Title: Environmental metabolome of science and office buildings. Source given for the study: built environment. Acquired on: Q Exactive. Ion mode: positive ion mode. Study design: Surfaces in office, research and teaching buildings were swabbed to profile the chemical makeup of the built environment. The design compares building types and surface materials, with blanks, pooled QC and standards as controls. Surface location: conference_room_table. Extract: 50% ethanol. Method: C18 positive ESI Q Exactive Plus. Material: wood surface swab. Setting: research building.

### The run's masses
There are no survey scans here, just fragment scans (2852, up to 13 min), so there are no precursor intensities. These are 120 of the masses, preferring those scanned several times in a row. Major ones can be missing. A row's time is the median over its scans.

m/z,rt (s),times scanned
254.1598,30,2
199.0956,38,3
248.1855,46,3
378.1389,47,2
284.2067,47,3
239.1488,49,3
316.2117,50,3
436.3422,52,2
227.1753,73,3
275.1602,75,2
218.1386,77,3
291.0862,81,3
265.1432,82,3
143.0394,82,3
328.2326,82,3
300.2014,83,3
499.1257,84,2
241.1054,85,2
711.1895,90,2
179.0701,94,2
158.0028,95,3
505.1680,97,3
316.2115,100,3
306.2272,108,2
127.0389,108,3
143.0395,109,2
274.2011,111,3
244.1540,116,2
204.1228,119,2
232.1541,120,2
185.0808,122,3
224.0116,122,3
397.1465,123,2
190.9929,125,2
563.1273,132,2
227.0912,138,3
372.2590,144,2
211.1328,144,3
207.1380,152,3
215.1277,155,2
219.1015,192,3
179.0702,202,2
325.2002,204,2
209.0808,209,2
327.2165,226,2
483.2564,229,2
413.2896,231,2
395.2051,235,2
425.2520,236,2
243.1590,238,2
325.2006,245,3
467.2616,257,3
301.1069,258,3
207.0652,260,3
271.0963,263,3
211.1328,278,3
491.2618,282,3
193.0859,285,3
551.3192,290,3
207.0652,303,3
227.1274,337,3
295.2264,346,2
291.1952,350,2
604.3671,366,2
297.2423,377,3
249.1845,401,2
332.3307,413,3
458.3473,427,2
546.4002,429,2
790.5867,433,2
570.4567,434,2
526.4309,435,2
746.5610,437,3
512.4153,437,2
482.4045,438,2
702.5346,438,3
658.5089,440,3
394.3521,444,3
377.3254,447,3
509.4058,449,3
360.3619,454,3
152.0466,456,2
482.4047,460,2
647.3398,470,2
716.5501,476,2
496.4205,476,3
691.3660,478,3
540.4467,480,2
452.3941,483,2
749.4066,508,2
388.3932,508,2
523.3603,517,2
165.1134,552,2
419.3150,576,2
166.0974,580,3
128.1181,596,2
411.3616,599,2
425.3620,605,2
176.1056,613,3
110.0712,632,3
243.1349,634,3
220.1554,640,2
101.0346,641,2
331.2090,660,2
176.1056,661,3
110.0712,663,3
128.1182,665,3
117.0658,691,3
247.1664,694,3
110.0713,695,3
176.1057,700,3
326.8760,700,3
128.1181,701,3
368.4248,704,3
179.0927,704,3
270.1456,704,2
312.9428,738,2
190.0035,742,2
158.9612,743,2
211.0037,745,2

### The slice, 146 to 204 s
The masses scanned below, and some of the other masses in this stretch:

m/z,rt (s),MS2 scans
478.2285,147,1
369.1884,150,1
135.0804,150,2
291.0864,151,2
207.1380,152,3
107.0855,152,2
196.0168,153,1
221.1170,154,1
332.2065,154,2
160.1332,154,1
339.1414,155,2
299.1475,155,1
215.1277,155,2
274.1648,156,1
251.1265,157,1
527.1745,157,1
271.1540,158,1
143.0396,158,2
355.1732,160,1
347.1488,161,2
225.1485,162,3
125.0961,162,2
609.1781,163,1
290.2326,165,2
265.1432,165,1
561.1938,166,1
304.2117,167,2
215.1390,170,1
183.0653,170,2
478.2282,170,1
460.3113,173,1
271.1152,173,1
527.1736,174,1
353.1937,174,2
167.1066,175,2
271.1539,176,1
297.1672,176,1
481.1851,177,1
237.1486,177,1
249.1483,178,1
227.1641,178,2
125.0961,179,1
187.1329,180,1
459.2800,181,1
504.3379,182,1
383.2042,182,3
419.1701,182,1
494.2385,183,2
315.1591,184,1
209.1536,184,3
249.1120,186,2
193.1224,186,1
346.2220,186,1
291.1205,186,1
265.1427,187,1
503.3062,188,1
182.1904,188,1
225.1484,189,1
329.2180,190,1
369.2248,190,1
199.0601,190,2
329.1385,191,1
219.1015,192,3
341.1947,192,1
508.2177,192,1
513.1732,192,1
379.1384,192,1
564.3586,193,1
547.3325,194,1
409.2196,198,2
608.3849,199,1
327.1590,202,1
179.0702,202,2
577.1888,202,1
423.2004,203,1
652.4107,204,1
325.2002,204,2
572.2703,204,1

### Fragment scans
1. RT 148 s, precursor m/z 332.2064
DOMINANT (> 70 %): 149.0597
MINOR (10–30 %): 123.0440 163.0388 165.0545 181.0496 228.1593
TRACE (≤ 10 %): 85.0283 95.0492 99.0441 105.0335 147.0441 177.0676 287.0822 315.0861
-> Best ion formula, uncertain: C16H30NO6+. A better scan would help confirm this. Estimated probability 0.74.
Peaks:
85.0283 C4H5O2+
95.0492 C6H7O+
99.0441 C5H7O2+
105.0335 C7H5O+
123.0440 C7H7O2+
147.0441 C9H7O2+
149.0597 C9H9O2+
163.0388 C9H7O3+
165.0545 C9H9O3+
181.0496 C9H9O4+
228.1593 C12H22NO3+

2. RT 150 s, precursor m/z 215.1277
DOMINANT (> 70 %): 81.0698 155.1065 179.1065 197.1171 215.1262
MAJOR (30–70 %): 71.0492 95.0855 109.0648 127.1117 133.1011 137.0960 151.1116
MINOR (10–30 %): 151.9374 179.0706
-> The ion is C11H19O4+. Possibly formed in the source. Estimated probability 1.00.
Peaks:
71.0492 C4H7O+
81.0698 C6H9+
95.0855 C7H11+
109.0648 C7H9O+
127.1117 C8H15O+ (C3H4O3 lost)
133.1011 C10H13+
137.0960 C9H13O+ (C2H6O3 lost)
151.1116 C10H15O+ (CH2O2 + H2O lost)
155.1065 C9H15O2+ (C2H4O2 lost)
179.1065 C11H15O2+ (2 H2O lost)
197.1171 C11H17O3+ (H2O lost)
215.1262 C11H19O4+ (precursor)

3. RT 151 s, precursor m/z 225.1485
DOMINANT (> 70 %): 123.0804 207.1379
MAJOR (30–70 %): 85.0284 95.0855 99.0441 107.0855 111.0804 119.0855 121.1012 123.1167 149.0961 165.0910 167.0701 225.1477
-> The ion is C13H21O3+. Estimated probability 1.00.
Peaks:
85.0284 C4H5O2+
95.0855 C7H11+
99.0441 C5H7O2+
107.0855 C8H11+
111.0804 C7H11O+
119.0855 C9H11+
121.1012 C9H13+
123.0804 C8H11O+
123.1167 C9H15+
149.0961 C10H13O+ (C3H8O2 lost)
165.0910 C10H13O2+ (C3H8O lost)
167.0701 C9H11O3+ (C4H10 lost)
207.1379 C13H19O2+ (H2O lost)
225.1477 C13H21O3+ (precursor)

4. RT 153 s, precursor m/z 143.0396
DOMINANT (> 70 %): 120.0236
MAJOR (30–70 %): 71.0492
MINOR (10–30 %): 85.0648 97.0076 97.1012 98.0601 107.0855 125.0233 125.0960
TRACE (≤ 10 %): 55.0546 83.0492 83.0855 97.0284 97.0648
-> Small ions: 98.0601 C5H8NO+, 97.0648 C6H9O+, 83.0492 C5H7O+, 71.0492 C4H7O+.

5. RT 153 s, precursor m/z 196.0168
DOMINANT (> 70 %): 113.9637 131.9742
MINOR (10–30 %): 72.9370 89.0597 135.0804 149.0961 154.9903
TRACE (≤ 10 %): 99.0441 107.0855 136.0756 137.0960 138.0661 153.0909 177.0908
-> Probably not a sample metabolite as such: iron adduct ion, FeC6H10N3O+. Estimated probability 0.52.

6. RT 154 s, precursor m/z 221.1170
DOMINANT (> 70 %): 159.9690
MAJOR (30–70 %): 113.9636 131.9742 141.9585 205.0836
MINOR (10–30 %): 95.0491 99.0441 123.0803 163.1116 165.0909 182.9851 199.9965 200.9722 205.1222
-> Best ion formula, uncertain: C13H17O3+. A better scan would help confirm this. Much of the strong signal is not assigned to this ion.

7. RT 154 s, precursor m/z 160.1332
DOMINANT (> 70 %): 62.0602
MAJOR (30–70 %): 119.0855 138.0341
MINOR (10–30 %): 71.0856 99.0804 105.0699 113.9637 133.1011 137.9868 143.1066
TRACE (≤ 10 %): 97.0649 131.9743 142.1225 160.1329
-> The ion is C8H18NO2+. Much of the strong signal is not assigned to this ion.

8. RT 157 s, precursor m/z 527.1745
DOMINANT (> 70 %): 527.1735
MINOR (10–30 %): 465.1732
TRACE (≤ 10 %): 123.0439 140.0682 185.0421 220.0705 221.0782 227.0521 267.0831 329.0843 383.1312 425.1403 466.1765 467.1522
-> C22H32NaO13+; most likely C22H32O13 as [M+Na]+. No structure assigned. Estimated probability 0.99.
Chance of each structure for C22H32O13 [M+Na]+:
COc1cc(CCO)cc(OC)c1OC1OC(COC(=O)CC(C)(O)CC(=O)O)C(O)C(O)C1O (in silico), p=0.10
COc1cc(CC(O)CO)ccc1OC1OC(COC(=O)CC(C)(O)CC(=O)O)C(O)C(O)C1O (in silico), p=0.04
none of these, p=0.86
Peaks:
123.0439 C7H7O2+
185.0421 C6H10NaO5+
220.0705 C10H13NaO4+•
221.0782 C10H14NaO4+
227.0521 C8H12NaO6+
267.0831 C11H16NaO6+
329.0843 C12H18NaO9+
383.1312 C16H24NaO9+
425.1403 C18H26NaO10+
465.1732 C21H30NaO10+ (CH2O3 lost)
467.1522 C20H28NaO11+ (C2H4O2 lost)
527.1735 C22H32NaO13+ (precursor)

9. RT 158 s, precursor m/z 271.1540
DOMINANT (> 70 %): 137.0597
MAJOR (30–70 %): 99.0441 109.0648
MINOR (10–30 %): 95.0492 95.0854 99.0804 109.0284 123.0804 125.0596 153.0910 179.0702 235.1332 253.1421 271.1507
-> The ion is C14H23O5+. Estimated probability 0.99.
Peaks:
95.0492 C6H7O+
95.0854 C7H11+
99.0441 C5H7O2+
99.0804 C6H11O+
109.0284 C6H5O2+
109.0648 C7H9O+
123.0804 C8H11O+
125.0596 C7H9O2+
137.0597 C8H9O2+
153.0910 C9H13O2+
235.1332 C14H19O3+ (2 H2O lost)
271.1507 C14H23O5+ (precursor)

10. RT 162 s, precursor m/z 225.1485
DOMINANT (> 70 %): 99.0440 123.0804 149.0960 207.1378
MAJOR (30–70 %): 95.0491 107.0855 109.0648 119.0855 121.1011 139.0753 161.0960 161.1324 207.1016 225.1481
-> The ion is C13H21O3+. Estimated probability 1.00.
Peaks:
95.0491 C6H7O+
99.0440 C5H7O2+
107.0855 C8H11+
109.0648 C7H9O+
119.0855 C9H11+
121.1011 C9H13+
123.0804 C8H11O+
139.0753 C8H11O2+ (C5H10O lost)
149.0960 C10H13O+ (C3H8O2 lost)
161.0960 C11H13O+
161.1324 C12H17+ (CH2O2 + H2O lost)
207.1378 C13H19O2+ (H2O lost)
225.1481 C13H21O3+ (precursor)

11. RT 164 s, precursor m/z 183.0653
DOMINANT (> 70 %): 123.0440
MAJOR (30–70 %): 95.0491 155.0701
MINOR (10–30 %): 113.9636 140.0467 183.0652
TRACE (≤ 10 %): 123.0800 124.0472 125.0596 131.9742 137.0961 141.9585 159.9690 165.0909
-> C9H11O4+; most likely C9H10O4 as [M+H]+. No structure assigned. Estimated probability 0.95.
Chance of each structure for C9H10O4 [M+H]+:
Syringaldehyde, COc1cc(C=O)cc(OC)c1O, p=0.28
5-hydroxy-2,4-dimethoxybenzaldehyde, COc1cc(OC)c(C=O)cc1O, p=0.03
4-hydroxy-2,5-dimethoxybenzaldehyde, COc1cc(C=O)c(OC)cc1O, p=0.03
none of these, p=0.66
Peaks:
95.0491 C6H7O+ (C3H4O3 lost)
123.0440 C7H7O2+ (C2H4O2 lost)
140.0467 C7H8O3+•
155.0701 C8H11O3+ (CO lost)
183.0652 C9H11O4+ (precursor)

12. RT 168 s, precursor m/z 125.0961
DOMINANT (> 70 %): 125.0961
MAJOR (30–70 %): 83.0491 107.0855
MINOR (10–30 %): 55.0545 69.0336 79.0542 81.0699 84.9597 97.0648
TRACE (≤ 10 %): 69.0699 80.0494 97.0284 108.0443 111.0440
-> The ion is C8H13O+. Estimated probability 1.00.
Peaks:
55.0545 C4H7+ (C4H6O lost)
69.0336 C4H5O+ (C4H8 lost)
69.0699 C5H9+ (C3H4O lost)
79.0542 C6H7+ (C2H6O lost)
81.0699 C6H9+ (C2H4O lost)
83.0491 C5H7O+ (C3H6 lost)
97.0648 C6H9O+ (C2H4 lost)
107.0855 C8H11+ (H2O lost)
125.0961 C8H13O+ (precursor)

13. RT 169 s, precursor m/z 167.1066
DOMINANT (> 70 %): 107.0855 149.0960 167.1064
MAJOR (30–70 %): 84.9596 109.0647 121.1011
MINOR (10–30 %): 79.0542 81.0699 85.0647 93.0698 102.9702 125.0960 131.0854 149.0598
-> The ion is C10H15O2+. Estimated probability 1.00.
Peaks:
79.0542 C6H7+ (C4H8O2 lost)
81.0699 C6H9+ (C4H6O2 lost)
85.0647 C5H9O+ (C5H6O lost)
93.0698 C7H9+ (C3H6O2 lost)
107.0855 C8H11+ (C2H4O2 lost)
109.0647 C7H9O+ (C3H6O lost)
121.1011 C9H13+ (CH2O2 lost)
125.0960 C8H13O+ (C2H2O lost)
131.0854 C10H11+ (2 H2O lost)
149.0960 C10H13O+ (H2O lost)
167.1064 C10H15O2+ (precursor)

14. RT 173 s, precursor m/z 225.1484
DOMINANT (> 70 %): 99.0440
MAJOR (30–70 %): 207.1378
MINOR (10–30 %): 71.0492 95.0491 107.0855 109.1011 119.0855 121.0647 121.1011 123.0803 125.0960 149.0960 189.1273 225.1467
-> C13H21O3+; most likely C13H20O3 as [M+H]+. No structure assigned. Estimated probability 0.87.
Peaks:
71.0492 C4H7O+
95.0491 C6H7O+
99.0440 C5H7O2+
107.0855 C8H11+
109.1011 C8H13+
119.0855 C9H11+
121.0647 C8H9O+
121.1011 C9H13+
123.0803 C8H11O+
125.0960 C8H13O+
149.0960 C10H13O+ (C3H8O2 lost)
189.1273 C13H17O+ (2 H2O lost)
207.1378 C13H19O2+ (H2O lost)
225.1467 C13H21O3+ (precursor)

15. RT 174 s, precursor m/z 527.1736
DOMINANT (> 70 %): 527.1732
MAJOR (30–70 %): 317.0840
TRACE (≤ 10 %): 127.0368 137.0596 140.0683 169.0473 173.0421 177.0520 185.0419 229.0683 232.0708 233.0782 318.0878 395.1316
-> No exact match. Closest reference: 3-[4-(beta-D-Glucopyranosyloxy)-3,5-dimethoxyphenyl]-2-propen-1-yl beta-D-glucopyranoside, COc1cc(C=CCOC2OC(CO)C(O)C(O)C2O)cc(OC)c1OC1OC(CO)C(O)C(O)C1O ([M+Na]+ 557.1841), shifted by -30.0106 (-CH2O). Ion C22H32NaO13+, neutral C22H32O13. The link is tentative.
Peaks:
127.0368 C4H8NaO3+
169.0473 C6H10NaO4+
173.0421 C5H10NaO5+
185.0419 C6H10NaO5+
229.0683 C8H14NaO6+
233.0782 C11H14NaO4+
317.0840 C11H18NaO9+
395.1316 C17H24NaO9+
527.1732 C22H32NaO13+ (precursor)

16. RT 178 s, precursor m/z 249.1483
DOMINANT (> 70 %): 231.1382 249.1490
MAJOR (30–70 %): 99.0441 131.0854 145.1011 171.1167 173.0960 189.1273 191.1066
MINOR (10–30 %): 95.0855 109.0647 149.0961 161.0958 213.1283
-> Precursor ion composition C15H21O3+; no structure assigned.
Peaks:
95.0855 C7H11+
99.0441 C5H7O2+
109.0647 C7H9O+
131.0854 C10H11+
145.1011 C11H13+
149.0961 C10H13O+
161.0958 C11H13O+ (C4H8O2 lost)
171.1167 C13H15+ (C2H6O3 lost)
173.0960 C12H13O+ (C3H8O2 lost)
189.1273 C13H17O+ (C2H4O2 lost)
191.1066 C12H15O2+ (C3H6O lost)
231.1382 C15H19O2+ (H2O lost)
249.1490 C15H21O3+ (precursor)

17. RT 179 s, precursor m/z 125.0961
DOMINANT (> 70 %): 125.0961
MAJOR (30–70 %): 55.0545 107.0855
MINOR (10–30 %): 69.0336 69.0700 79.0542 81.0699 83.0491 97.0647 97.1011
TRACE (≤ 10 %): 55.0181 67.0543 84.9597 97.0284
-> The ion is C8H13O+. Possibly formed in the source. Estimated probability 1.00.
Peaks:
55.0181 C3H3O+ (C5H10 lost)
55.0545 C4H7+ (C4H6O lost)
67.0543 C5H7+ (C3H6O lost)
69.0336 C4H5O+ (C4H8 lost)
69.0700 C5H9+ (C3H4O lost)
79.0542 C6H7+ (C2H6O lost)
81.0699 C6H9+ (C2H4O lost)
83.0491 C5H7O+ (C3H6 lost)
97.0647 C6H9O+ (C2H4 lost)
97.1011 C7H13+ (CO lost)
107.0855 C8H11+ (H2O lost)
125.0961 C8H13O+ (precursor)

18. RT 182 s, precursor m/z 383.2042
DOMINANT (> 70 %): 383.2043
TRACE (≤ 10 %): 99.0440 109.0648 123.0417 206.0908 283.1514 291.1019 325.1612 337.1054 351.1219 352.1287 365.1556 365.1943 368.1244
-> C18H32NaO7+; most likely C18H32O7 as [M+Na]+. No structure assigned. Estimated probability 0.97.
Peaks:
99.0440 C5H7O2+
109.0648 C7H9O+
123.0417 C5H8NaO2+
283.1514 C13H24NaO5+
325.1612 C15H26NaO6+ (C3H6O lost)
365.1943 C18H30NaO6+ (H2O lost)
383.2043 C18H32NaO7+ (precursor)

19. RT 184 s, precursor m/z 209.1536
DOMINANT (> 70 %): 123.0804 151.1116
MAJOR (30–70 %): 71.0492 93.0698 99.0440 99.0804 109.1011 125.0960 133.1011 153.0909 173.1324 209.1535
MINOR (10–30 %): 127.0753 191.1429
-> The ion is C13H21O2+. Estimated probability 1.00.
Peaks:
71.0492 C4H7O+
93.0698 C7H9+
99.0440 C5H7O2+
99.0804 C6H11O+
109.1011 C8H13+
123.0804 C8H11O+ (C5H10O lost)
125.0960 C8H13O+ (C5H8O lost)
127.0753 C7H11O2+ (C6H10 lost)
133.1011 C10H13+ (C3H8O2 lost)
151.1116 C10H15O+ (C3H6O lost)
153.0909 C9H13O2+ (C4H8 lost)
173.1324 C13H17+ (2 H2O lost)
191.1429 C13H19O+ (H2O lost)
209.1535 C13H21O2+ (precursor)

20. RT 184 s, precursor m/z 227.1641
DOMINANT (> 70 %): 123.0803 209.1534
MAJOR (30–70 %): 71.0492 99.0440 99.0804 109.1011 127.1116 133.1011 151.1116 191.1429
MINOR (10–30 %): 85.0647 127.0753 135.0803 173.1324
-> C13H23O3+; most likely C13H22O3 as [M+H]+. No structure assigned. Estimated probability 0.88.
Chance of each structure for C13H22O3 [M+H]+:
6,6-dimethyl-2,5,10-undecanetrione, CC(=O)CCCC(C)(C)C(=O)CCC(C)=O, p=0.16
none of these, p=0.84
Peaks:
71.0492 C4H7O+
85.0647 C5H9O+
99.0440 C5H7O2+
99.0804 C6H11O+
109.1011 C8H13+
123.0803 C8H11O+
127.0753 C7H11O2+
127.1116 C8H15O+
133.1011 C10H13+
151.1116 C10H15O+ (C3H8O2 lost)
173.1324 C13H17+ (3 H2O lost)
191.1429 C13H19O+ (2 H2O lost)
209.1534 C13H21O2+ (H2O lost)

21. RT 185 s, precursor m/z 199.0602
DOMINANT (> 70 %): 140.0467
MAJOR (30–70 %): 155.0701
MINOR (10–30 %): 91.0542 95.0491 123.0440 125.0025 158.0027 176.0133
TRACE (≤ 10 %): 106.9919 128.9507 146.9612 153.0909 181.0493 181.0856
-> C9H11O5+; most likely C9H10O5 as [M+H]+. No structure assigned. Estimated probability 1.00.
Peaks:
91.0542 C7H7+
95.0491 C6H7O+
123.0440 C7H7O2+ (C2H4O3 lost)
140.0467 C7H8O3+•
155.0701 C8H11O3+ (CO2 lost)
181.0493 C9H9O4+ (H2O lost)

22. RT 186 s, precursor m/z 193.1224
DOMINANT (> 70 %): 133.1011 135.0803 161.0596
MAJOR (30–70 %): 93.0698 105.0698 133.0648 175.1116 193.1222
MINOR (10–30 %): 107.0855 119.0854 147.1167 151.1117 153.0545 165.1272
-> The ion is C12H17O2+. Estimated probability 1.00.
Chance of each structure for C12H18O3 [M+H-H2O]+:
Jasmonic acid, CCC=CCC1C(=O)CCC1CC(=O)O, p=0.11
none of these, p=0.89
Peaks:
93.0698 C7H9+
105.0698 C8H9+ (C4H8O2 lost)
107.0855 C8H11+ (C4H6O2 lost)
119.0854 C9H11+ (C3H6O2 lost)
133.0648 C9H9O+ (C3H8O lost)
133.1011 C10H13+ (C2H4O2 lost)
135.0803 C9H11O+ (C3H6O lost)
147.1167 C11H15+ (CH2O2 lost)
151.1117 C10H15O+ (C2H2O lost)
165.1272 C11H17O+ (CO lost)
175.1116 C12H15O+ (H2O lost)
193.1222 C12H17O2+ (precursor)

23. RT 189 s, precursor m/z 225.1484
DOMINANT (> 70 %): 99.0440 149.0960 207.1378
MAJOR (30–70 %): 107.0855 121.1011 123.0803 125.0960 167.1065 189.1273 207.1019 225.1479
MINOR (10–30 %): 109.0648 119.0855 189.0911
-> C13H21O3+; most likely C13H20O3 as [M+H]+. No structure assigned. Estimated probability 0.89.
Peaks:
99.0440 C5H7O2+
107.0855 C8H11+
109.0648 C7H9O+
119.0855 C9H11+
121.1011 C9H13+
123.0803 C8H11O+
125.0960 C8H13O+
149.0960 C10H13O+ (C3H8O2 lost)
167.1065 C10H15O2+ (C3H6O lost)
189.1273 C13H17O+ (2 H2O lost)
207.1378 C13H19O2+ (H2O lost)
225.1479 C13H21O3+ (precursor)

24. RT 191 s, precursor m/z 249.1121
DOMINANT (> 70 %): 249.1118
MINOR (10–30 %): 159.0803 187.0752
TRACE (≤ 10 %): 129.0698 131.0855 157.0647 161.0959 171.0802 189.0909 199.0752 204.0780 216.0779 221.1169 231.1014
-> The ion is C14H17O4+. Estimated probability 1.00.
Peaks:
129.0698 C10H9+
131.0855 C10H11+
157.0647 C11H9O+ (C3H8O3 lost)
159.0803 C11H11O+ (C3H6O3 lost)
161.0959 C11H13O+ (C3H4O3 lost)
171.0802 C12H11O+ (C2H6O3 lost)
187.0752 C12H11O2+ (C2H6O2 lost)
189.0909 C12H13O2+ (C2H4O2 lost)
199.0752 C13H11O2+
204.0780 C12H12O3+•
216.0779 C13H12O3+•
221.1169 C13H17O3+ (CO lost)
231.1014 C14H15O3+ (H2O lost)
249.1118 C14H17O4+ (precursor)

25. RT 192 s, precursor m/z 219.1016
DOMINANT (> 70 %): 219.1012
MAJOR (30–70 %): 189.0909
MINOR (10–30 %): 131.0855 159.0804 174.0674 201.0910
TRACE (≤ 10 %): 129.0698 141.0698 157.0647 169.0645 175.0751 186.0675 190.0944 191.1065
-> The ion is C13H15O3+. Estimated probability 1.00.
Peaks:
129.0698 C10H9+ (C3H6O3 lost)
131.0855 C10H11+ (C3H4O3 lost)
141.0698 C11H9+ (C2H6O3 lost)
157.0647 C11H9O+ (C2H6O2 lost)
159.0804 C11H11O+ (C2H4O2 lost)
169.0645 C12H9O+
174.0674 C11H10O2+•
175.0751 C11H11O2+ (C2H4O lost)
189.0909 C12H13O2+ (CH2O lost)
191.1065 C12H15O2+ (CO lost)
201.0910 C13H13O2+ (H2O lost)
219.1012 C13H15O3+ (precursor)

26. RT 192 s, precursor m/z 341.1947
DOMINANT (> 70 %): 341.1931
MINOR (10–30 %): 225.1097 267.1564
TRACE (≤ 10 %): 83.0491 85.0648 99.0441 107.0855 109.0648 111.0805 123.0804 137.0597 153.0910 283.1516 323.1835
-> Precursor loses H2O to 323.1835. Small ions: 153.0910 C9H13O2+, 137.0597 C8H9O2+, 123.0804 C8H11O+, 111.0805 C7H11O+, 109.0648 C7H9O+, 107.0855 C8H11+, 99.0441 C5H7O2+, 85.0648 C5H9O+, 83.0491 C5H7O+.

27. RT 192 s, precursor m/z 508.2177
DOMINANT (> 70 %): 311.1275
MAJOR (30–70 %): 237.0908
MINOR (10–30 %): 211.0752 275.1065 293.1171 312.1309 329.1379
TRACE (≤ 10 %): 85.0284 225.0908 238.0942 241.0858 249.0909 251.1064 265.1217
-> C25H34NO10+; most likely C25H30O10 as [M+NH4]+. No structure assigned. Estimated probability 0.99.
Peaks:
85.0284 C4H5O2+
211.0752 C14H11O2+
225.0908 C15H13O2+
237.0908 C16H13O2+
241.0858 C15H13O3+
249.0909 C17H13O2+
265.1217 C18H17O2+
275.1065 C19H15O2+
311.1275 C19H19O4+
329.1379 C19H21O5+

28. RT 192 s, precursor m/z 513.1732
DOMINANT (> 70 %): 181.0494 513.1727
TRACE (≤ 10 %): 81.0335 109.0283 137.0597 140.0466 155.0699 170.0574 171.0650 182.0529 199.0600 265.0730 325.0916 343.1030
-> Elutes with scan 27, and together they fit one molecule, C25H30O10, as [M+NH4]+ there and [M+Na]+ here. The ion is then C25H30NaO10+.
Peaks:
137.0597 C8H9O2+
181.0494 C9H9O4+
199.0600 C9H11O5+
325.0916 C15H17O8+
513.1727 C25H30NaO10+ (precursor)

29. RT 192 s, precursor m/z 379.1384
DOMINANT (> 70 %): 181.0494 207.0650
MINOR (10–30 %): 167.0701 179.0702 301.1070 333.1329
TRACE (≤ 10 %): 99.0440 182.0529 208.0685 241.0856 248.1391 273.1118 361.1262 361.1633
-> C19H23O8+; most likely C19H22O8 as [M+H]+. No structure assigned. Estimated probability 0.94.
Chance of each structure for C19H22O8 [M+H]+:
COc1cc(C(=O)C(CO)c2cc(OC)c(O)c(OC)c2)cc(OC)c1O, p=0.16
COc1cc(C(=O)C(CO)Oc2c(OC)cccc2OC)cc(OC)c1O, p=0.07
none of these, p=0.77
Peaks:
99.0440 C5H7O2+
167.0701 C9H11O3+
179.0702 C10H11O3+
181.0494 C9H9O4+
207.0650 C11H11O4+
241.0856 C15H13O3+
273.1118 C16H17O4+
301.1070 C17H17O5+ (C2H6O3 lost)
333.1329 C18H21O6+ (CH2O2 lost)

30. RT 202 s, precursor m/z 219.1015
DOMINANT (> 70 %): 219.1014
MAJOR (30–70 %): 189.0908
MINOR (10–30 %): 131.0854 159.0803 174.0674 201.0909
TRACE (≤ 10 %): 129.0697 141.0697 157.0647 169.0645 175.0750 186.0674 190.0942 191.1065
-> The ion is C13H15O3+. Estimated probability 1.00.
Peaks:
129.0697 C10H9+ (C3H6O3 lost)
131.0854 C10H11+ (C3H4O3 lost)
141.0697 C11H9+ (C2H6O3 lost)
157.0647 C11H9O+ (C2H6O2 lost)
159.0803 C11H11O+ (C2H4O2 lost)
169.0645 C12H9O+
174.0674 C11H10O2+•
175.0750 C11H11O2+ (C2H4O lost)
189.0908 C12H13O2+ (CH2O lost)
191.1065 C12H15O2+ (CO lost)
201.0909 C13H13O2+ (H2O lost)
219.1014 C13H15O3+ (precursor)

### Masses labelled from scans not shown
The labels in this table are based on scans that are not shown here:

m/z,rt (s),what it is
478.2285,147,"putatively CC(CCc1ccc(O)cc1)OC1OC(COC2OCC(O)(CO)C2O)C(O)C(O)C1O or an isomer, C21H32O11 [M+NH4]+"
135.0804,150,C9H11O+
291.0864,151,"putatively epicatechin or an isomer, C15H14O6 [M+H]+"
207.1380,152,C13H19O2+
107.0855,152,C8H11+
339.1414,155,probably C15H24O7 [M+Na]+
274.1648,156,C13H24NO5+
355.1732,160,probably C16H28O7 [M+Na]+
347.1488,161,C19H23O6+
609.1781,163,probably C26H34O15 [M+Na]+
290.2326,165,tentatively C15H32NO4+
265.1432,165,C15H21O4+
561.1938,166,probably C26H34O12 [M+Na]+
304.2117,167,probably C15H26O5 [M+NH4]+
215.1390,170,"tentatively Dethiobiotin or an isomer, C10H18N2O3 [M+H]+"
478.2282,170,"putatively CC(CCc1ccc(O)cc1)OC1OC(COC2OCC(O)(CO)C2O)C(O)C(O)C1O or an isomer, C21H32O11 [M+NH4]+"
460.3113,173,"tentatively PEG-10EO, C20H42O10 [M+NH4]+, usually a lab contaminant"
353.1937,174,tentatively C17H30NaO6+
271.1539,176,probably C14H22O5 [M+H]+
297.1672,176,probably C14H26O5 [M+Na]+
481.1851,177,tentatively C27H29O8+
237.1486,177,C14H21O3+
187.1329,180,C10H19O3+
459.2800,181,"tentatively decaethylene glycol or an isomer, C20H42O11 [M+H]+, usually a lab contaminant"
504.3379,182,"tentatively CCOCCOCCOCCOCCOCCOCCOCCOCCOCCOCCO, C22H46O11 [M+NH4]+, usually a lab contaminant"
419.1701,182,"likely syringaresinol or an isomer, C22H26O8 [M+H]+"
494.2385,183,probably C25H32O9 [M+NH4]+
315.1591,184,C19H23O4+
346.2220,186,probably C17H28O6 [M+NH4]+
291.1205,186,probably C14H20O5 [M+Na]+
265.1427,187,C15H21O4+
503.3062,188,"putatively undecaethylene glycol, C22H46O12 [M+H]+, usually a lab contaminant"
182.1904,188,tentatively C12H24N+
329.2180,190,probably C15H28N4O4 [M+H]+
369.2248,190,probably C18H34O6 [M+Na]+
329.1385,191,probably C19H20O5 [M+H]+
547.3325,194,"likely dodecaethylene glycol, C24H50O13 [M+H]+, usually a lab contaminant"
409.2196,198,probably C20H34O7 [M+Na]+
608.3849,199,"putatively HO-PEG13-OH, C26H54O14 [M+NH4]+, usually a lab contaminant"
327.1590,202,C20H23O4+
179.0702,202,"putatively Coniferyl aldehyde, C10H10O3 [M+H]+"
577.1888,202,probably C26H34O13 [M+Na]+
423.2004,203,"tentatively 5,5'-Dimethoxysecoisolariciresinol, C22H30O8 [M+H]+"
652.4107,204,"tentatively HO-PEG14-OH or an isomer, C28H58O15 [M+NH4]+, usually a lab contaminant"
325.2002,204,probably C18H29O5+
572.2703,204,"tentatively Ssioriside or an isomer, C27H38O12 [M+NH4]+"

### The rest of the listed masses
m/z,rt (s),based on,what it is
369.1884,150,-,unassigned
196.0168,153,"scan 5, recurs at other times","probably an iron adduct ion (perhaps background, or a peak's tail)"
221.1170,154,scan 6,tentatively C13H17O3+ (the spectrum may be mixed)
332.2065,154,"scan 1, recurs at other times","tentatively C16H30NO6+ (perhaps background, or a peak's tail)"
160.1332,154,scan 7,probably C8H18NO2+ (the spectrum may be mixed)
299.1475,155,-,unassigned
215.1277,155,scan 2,C11H19O4+
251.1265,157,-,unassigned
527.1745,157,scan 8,probably C22H32O13 [M+Na]+
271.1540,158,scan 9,C14H23O5+
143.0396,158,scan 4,unassigned
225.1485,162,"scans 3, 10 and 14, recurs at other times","probably C13H20O3 [M+H]+ (perhaps background, or a peak's tail)"
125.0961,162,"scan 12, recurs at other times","C8H13O+ (perhaps background, or a peak's tail)"
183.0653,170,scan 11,probably C9H10O4 [M+H]+
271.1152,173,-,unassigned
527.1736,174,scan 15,probably C22H32O13 [M+Na]+
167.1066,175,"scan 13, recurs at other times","C10H15O2+ (perhaps background, or a peak's tail)"
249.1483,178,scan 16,C15H21O3+
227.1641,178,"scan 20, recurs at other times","probably C13H22O3 [M+H]+ (perhaps background, or a peak's tail)"
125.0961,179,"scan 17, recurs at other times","C8H13O+ (perhaps background, or a peak's tail)"
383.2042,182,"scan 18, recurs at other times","probably C18H32O7 [M+Na]+ (perhaps background, or a peak's tail)"
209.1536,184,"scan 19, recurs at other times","C13H21O2+ (perhaps background, or a peak's tail)"
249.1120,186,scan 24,C14H17O4+
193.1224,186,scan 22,C12H17O2+
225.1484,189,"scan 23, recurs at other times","probably C13H20O3 [M+H]+ (perhaps background, or a peak's tail)"
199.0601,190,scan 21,probably C9H10O5 [M+H]+
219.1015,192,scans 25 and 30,C13H15O3+
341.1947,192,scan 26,unassigned
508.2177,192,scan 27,probably C25H30O10 [M+NH4]+
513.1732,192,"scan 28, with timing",probably [M+Na]+ of the molecule that gives 508.2177 (C25H30O10)
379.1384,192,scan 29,probably C19H22O8 [M+H]+
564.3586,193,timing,"probably [M+NH4]+ of the molecule that gives 547.3325 (likely dodecaethylene glycol), usually a lab contaminant"

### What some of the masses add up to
- At 192 s, 2 masses probably come from one molecule, C25H30O10: 508.2177 [M+NH4]+ and 513.1732 [M+Na]+.
- At 194 s, 2 masses probably come from one molecule, likely dodecaethylene glycol (C24H50O13), usually a lab contaminant: 547.3325 [M+H]+ and 564.3586 [M+NH4]+.